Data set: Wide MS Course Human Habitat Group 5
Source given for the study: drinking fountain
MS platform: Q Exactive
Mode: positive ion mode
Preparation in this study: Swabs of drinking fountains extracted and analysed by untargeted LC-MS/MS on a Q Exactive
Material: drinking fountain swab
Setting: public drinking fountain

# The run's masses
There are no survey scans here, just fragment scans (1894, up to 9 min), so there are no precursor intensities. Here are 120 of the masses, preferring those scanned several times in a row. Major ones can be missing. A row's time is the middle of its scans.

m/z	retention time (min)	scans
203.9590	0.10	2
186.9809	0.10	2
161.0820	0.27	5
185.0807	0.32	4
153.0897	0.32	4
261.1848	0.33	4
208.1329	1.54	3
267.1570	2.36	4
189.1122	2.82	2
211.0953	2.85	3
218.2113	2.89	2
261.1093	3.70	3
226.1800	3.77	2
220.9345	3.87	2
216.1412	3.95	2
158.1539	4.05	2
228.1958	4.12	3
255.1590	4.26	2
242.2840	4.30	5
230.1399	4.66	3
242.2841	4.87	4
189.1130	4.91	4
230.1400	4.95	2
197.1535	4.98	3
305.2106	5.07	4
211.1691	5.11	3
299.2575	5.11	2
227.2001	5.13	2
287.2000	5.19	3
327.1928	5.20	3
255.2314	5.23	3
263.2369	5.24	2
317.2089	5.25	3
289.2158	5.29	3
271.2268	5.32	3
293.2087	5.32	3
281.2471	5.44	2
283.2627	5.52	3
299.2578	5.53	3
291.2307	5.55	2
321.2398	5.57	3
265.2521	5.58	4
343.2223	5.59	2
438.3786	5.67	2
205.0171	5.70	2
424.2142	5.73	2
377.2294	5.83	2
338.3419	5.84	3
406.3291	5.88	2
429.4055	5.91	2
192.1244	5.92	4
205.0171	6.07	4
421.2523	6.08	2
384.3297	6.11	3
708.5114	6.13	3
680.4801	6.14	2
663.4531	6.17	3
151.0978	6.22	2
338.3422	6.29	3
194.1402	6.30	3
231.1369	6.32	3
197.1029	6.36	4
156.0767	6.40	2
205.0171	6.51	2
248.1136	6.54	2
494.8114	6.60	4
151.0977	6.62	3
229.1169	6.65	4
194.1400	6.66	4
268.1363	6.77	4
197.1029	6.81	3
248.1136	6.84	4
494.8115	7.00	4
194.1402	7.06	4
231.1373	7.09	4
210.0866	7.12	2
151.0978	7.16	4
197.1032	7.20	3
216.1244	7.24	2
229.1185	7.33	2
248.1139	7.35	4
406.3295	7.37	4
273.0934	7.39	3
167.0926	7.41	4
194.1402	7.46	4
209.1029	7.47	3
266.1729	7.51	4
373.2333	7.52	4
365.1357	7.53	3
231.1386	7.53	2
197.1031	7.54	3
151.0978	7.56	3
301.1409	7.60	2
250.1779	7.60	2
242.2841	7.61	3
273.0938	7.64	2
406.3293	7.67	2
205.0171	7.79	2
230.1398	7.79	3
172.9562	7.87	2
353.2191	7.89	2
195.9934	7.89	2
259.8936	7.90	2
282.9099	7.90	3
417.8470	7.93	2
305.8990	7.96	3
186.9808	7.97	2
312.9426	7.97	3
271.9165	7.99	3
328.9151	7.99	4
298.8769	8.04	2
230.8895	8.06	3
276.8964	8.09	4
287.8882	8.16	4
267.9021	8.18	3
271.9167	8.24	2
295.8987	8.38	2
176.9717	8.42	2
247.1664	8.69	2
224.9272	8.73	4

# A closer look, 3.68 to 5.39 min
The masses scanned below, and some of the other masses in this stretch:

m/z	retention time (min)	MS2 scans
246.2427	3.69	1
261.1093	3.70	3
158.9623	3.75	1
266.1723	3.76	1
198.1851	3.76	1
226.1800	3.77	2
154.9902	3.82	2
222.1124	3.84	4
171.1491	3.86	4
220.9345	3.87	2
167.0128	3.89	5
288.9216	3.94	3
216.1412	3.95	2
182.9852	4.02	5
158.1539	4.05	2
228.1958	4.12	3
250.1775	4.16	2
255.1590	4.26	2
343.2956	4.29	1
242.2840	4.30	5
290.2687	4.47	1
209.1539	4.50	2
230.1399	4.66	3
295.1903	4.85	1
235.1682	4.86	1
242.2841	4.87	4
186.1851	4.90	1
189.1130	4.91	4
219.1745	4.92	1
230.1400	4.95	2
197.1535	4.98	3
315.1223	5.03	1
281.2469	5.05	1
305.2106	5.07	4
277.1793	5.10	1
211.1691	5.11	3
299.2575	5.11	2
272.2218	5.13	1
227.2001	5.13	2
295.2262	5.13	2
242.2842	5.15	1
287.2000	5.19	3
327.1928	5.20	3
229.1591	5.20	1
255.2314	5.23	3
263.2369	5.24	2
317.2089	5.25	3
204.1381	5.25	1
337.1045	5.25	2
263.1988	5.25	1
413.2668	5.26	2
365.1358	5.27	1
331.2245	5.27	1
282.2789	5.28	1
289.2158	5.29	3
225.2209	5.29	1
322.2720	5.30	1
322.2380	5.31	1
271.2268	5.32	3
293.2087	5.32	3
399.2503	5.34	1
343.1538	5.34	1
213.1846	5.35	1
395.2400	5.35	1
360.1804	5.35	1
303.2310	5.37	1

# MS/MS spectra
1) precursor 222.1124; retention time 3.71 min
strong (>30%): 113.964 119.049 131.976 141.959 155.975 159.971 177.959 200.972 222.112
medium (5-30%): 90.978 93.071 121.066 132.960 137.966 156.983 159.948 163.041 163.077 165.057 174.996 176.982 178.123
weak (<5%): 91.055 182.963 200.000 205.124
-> Ion formula C12H16NO3+; adduct and structure open. This scan alone may not settle the call. Much of the strong signal is not assigned to this ion.

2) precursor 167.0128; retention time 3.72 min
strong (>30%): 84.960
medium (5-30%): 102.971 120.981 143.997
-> Likely inorganic or metal-containing ion.

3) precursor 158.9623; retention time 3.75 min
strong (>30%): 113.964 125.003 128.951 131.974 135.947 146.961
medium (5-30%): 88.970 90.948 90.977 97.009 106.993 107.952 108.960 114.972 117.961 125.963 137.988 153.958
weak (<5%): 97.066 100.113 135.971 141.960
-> Likely salt cluster ion.

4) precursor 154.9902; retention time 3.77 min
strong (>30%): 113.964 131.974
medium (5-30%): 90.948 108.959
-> Likely inorganic or metal-containing ion.

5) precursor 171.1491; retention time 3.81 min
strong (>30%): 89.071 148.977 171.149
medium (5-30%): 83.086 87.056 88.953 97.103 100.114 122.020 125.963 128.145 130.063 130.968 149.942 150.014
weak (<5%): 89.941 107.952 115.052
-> Likely formula C9H18N2O ([M+H]+, ion C9H19N2O+).

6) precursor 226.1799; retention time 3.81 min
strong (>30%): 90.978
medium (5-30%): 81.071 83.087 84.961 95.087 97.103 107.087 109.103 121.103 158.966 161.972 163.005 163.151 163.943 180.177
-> Ion formula C13H24NO2+; adduct and structure open. This scan alone may not settle the call. Much of the strong signal is not assigned to this ion.

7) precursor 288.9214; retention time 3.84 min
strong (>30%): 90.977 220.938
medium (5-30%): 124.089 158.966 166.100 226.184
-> Likely inorganic or metal-containing ion.

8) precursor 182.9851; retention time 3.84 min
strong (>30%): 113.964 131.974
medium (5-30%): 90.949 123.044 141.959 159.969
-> Likely inorganic or metal-containing ion.

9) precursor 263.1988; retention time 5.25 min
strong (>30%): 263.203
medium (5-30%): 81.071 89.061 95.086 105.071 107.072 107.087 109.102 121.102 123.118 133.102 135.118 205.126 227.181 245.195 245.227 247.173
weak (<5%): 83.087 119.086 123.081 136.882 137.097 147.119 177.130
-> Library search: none. No confident formula. By mass alone: 123.118 C9H15+.

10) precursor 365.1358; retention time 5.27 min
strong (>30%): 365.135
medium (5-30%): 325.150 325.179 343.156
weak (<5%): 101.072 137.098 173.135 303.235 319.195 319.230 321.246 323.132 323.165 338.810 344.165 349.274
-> Best ion formula, uncertain: C20H22NaO5+. This scan alone may not settle the call.

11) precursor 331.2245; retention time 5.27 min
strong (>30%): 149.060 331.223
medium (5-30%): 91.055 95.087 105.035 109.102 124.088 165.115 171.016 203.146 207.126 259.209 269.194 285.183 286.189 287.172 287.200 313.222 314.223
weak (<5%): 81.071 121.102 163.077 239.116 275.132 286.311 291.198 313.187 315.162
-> Best ion formula, uncertain: C19H32NaO3+. This ion alone may not settle the call.
Peak formulas, by exact mass:
331.223 C19H32NaO3+ precursor
287.200 C17H28NaO2+ (loss of C2H4O)
285.183 C17H26NaO2+ (loss of C2H6O)
149.060 C9H9O2+
121.102 C9H13+
109.102 C8H13+
105.035 C7H5O+
95.087 C7H11+
91.055 C7H7+

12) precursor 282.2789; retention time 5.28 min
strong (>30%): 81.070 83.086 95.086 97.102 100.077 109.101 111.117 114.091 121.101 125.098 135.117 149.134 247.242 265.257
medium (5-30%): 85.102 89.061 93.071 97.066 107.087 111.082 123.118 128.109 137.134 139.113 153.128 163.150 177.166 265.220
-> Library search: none. Formula candidates: C18H36NO+, score 0.62. Under C18H36NO+: assigned ions: 247.242 C18H31+, 153.128 C10H17O+, 137.134 C10H17+, 135.117 C10H15+, 121.101 C9H13+, 114.091 C6H12NO+, 111.117 C8H15+, 109.101 C8H13+, 97.102 C7H13+, 95.086 C7H11+, 85.102 C6H13+, 83.086 C6H11+, 81.070 C6H9+. Precursor loses H2O + NH3 to 247.242.

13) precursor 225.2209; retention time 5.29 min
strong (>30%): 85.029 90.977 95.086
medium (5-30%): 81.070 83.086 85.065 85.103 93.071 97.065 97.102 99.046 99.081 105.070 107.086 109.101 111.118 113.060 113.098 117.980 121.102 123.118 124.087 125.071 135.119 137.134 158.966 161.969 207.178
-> Likely formula C15H28O ([M+H]+, ion C15H29O+). Much of the strong signal is not assigned to this ion.

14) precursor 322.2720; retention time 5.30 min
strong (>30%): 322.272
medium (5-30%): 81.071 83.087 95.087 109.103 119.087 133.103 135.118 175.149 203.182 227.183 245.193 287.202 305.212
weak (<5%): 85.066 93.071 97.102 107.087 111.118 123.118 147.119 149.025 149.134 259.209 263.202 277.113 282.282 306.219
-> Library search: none. No confident formula.

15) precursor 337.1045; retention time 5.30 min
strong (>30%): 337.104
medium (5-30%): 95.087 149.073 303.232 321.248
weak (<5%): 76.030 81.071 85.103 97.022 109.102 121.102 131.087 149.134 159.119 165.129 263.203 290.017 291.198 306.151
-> Best ion formula, uncertain: C18H18NaO5+. This scan alone may not settle the call.

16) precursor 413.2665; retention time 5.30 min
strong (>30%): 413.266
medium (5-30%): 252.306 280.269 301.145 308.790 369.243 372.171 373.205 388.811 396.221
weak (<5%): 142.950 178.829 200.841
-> Ion formula C24H38NaO4+; adduct and structure open. This scan alone may not settle the call.

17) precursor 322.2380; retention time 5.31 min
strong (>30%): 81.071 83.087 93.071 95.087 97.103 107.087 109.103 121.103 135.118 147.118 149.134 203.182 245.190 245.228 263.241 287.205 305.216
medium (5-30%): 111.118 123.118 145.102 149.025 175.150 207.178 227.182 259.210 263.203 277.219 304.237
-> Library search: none. No confident formula. By mass alone: 93.071 C7H9+.

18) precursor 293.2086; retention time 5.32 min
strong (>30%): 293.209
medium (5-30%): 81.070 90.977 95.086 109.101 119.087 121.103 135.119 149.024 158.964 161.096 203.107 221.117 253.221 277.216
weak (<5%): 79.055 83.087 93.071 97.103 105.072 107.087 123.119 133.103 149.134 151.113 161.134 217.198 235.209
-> Best ion formula, uncertain: C16H30NaO3+. This ion alone may not settle the call.

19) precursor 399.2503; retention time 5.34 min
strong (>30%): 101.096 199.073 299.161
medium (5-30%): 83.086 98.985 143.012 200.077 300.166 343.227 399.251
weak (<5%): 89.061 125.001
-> [M+H]+ of C18H39O7P, probably Tri(butoxyethyl)phosphate, CCCCOCCOP(=O)(OCCOCCCC)OCCOCCCC. Class: Organic phosphoric acids and derivatives.
Candidates for C18H39O7P [M+H]+, with the chance of each:
Tri(butoxyethyl)phosphate, CCCCOCCOP(=O)(OCCOCCCC)OCCOCCCC: 0.88
other: 0.12
Peak formulas, by exact mass:
399.251 C18H40O7P+ precursor
199.073 C6H16O5P+
101.096 C6H13O+ (*CCOCCCC)
98.985 H4O4P+
83.086 C6H11+

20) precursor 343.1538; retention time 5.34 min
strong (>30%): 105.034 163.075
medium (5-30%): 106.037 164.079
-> Likely Di(propylene glycol) dibenzoate, CC(COCC(C)OC(=O)c1ccccc1)OC(=O)c1ccccc1 or a close isomer (C20H22O5, [M+H]+). Class: Benzene and substituted derivatives.
Candidates for C20H22O5 [M+H]+, with the chance of each:
Di(propylene glycol) dibenzoate, CC(COCC(C)OC(=O)c1ccccc1)OC(=O)c1ccccc1: 0.31
2-(2-benzoyloxypropoxy)propyl benzoate, CC(COC(=O)c1ccccc1)OCC(C)OC(=O)c1ccccc1: 0.11
3-(3-benzoyloxypropoxy)propyl benzoate, O=C(OCCCOCCCOC(=O)c1ccccc1)c1ccccc1: 0.10
2-(1-benzoyloxypropan-2-yloxy)propyl benzoate, CC(COC(=O)c1ccccc1)OC(C)COC(=O)c1ccccc1: 0.09
other: 0.39
Peak formulas, by exact mass:
163.075 C10H11O2+ (loss of C10H12O3)
105.034 C7H5O+

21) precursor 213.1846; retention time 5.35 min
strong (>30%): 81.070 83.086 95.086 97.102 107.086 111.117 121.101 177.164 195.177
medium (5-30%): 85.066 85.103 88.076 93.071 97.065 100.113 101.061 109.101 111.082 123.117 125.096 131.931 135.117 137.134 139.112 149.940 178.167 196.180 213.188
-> [M+H]+ of C13H24O2; a weak lead is delta-Tridecalactone, CCCCCCCCC1CCCC(=O)O1 or something close to it. Class: Lactones.
Peak formulas, by exact mass:
213.188 C13H25O2+ precursor
177.164 C13H21+ (loss of 2 H2O)
139.112 C9H15O+ (loss of C4H10O)
135.117 C10H15+
125.096 C8H13O+ (loss of C5H12O)
123.117 C9H15+ (loss of C4H10O2)
111.117 C8H15+ (loss of C5H10O2)
109.101 C8H13+ (loss of C5H12O2)
107.086 C8H11+
97.102 C7H13+ (loss of C6H12O2)
97.065 C6H9O+ (loss of C7H16O)
95.086 C7H11+ (loss of C6H14O2)
85.066 C5H9O+ (loss of C8H16O)
83.086 C6H11+ (loss of C7H14O2)
81.070 C6H9+ (loss of C7H16O2)

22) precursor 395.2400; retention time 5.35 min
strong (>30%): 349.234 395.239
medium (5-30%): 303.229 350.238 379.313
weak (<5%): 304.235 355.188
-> Best ion formula, uncertain: C20H36NaO6+.

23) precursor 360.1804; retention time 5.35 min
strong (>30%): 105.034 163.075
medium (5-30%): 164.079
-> Comes out with scan 20, and together they fit one molecule, C20H22O5, as [M+H]+ there and [M+NH4]+ here. [M+NH4]+ of C20H22O5; best candidate, uncertain: Di(propylene glycol) dibenzoate, CC(COCC(C)OC(=O)c1ccccc1)OC(=O)c1ccccc1. Class: Benzene and substituted derivatives.
Candidates for C20H22O5 [M+NH4]+, with the chance of each:
Di(propylene glycol) dibenzoate, CC(COCC(C)OC(=O)c1ccccc1)OC(=O)c1ccccc1: 0.53
2-(2-benzoyloxypropoxy)propyl benzoate, CC(COC(=O)c1ccccc1)OCC(C)OC(=O)c1ccccc1: 0.14
2-(1-benzoyloxypropan-2-yloxy)propyl benzoate, CC(COC(=O)c1ccccc1)OC(C)COC(=O)c1ccccc1: 0.06
3-(3-benzoyloxypropoxy)propyl benzoate, O=C(OCCCOCCCOC(=O)c1ccccc1)c1ccccc1: 0.04
other: 0.23
Peak formulas, by exact mass:
163.075 C10H11O2+ (loss of C10H15NO3)
105.034 C7H5O+

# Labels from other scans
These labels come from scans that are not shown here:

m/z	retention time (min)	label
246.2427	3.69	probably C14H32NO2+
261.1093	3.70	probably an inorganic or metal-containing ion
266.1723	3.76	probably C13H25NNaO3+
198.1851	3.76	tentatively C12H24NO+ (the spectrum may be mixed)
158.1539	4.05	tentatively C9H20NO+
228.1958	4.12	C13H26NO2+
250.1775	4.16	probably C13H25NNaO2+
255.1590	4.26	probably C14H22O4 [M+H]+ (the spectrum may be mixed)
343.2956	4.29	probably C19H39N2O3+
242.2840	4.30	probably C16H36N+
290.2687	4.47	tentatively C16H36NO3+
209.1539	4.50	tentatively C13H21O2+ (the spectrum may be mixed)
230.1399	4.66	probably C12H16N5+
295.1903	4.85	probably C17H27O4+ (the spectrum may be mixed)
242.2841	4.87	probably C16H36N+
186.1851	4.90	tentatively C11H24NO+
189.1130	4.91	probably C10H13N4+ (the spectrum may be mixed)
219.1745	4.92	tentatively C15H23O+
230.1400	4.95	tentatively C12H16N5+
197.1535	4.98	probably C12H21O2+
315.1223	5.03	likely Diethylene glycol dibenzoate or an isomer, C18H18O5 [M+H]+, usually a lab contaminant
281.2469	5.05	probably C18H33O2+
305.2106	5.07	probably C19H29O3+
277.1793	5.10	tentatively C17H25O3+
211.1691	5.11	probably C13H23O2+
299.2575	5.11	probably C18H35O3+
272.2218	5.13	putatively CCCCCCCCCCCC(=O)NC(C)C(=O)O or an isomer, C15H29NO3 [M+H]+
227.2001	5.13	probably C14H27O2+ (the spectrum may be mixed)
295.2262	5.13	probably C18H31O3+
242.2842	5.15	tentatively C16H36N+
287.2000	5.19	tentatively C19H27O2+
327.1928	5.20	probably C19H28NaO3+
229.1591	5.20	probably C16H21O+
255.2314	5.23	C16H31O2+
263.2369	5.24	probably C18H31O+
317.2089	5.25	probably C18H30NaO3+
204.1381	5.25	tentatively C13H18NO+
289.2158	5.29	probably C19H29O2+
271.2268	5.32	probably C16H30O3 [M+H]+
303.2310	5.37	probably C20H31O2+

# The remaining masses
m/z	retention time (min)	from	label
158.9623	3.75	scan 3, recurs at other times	probably a salt cluster ion (perhaps background, or a peak's tail)
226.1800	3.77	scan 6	probably C13H24NO2+ (the spectrum may be mixed)
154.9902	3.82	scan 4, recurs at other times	probably an inorganic or metal-containing ion (perhaps background, or a peak's tail)
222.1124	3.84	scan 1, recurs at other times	probably C12H16NO3+ (the spectrum may be mixed) (perhaps background, or a peak's tail)
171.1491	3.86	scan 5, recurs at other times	probably C9H18N2O [M+H]+ (perhaps background, or a peak's tail)
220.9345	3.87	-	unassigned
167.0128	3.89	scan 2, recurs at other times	probably an inorganic or metal-containing ion (perhaps background, or a peak's tail)
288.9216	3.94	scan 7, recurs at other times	probably an inorganic or metal-containing ion (perhaps background, or a peak's tail)
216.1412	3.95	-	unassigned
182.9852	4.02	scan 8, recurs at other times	probably an inorganic or metal-containing ion (perhaps background, or a peak's tail)
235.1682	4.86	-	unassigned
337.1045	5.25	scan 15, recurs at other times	tentatively C18H18NaO5+ (perhaps background, or a peak's tail)
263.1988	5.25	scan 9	unassigned
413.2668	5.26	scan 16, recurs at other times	probably C24H38NaO4+ (perhaps background, or a peak's tail)
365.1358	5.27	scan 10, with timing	probably [M+Na]+ of the molecule that gives 343.1538 (likely Di(propylene glycol) dibenzoate or an isomer), usually a lab contaminant
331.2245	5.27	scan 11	tentatively C19H32NaO3+
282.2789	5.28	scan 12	unassigned
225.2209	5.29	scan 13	probably C15H28O [M+H]+ (the spectrum may be mixed)
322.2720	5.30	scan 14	unassigned
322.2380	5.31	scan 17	unassigned
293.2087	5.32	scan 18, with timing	probably [M+Na]+ of the molecule that gives 271.2268 (C16H30O3)
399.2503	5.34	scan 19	likely Tri(butoxyethyl)phosphate, C18H39O7P [M+H]+, usually a lab contaminant
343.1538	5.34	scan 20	likely Di(propylene glycol) dibenzoate or an isomer, C20H22O5 [M+H]+, usually a lab contaminant
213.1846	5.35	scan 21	tentatively delta-Tridecalactone or an isomer, C13H24O2 [M+H]+
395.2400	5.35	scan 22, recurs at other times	tentatively C20H36NaO6+ (perhaps background, or a peak's tail)
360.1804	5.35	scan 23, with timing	probably [M+NH4]+ of the molecule that gives 343.1538 (likely Di(propylene glycol) dibenzoate or an isomer), usually a lab contaminant

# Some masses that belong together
- At 5.32 min, 2 masses probably come from one molecule, C16H30O3: 271.2268 [M+H]+ and 293.2087 [M+Na]+.
- At 5.34 min, 3 masses probably come from one molecule, likely Di(propylene glycol) dibenzoate or an isomer (C20H22O5), usually a lab contaminant: 343.1538 [M+H]+, 365.1358 [M+Na]+ and 360.1804 [M+NH4]+.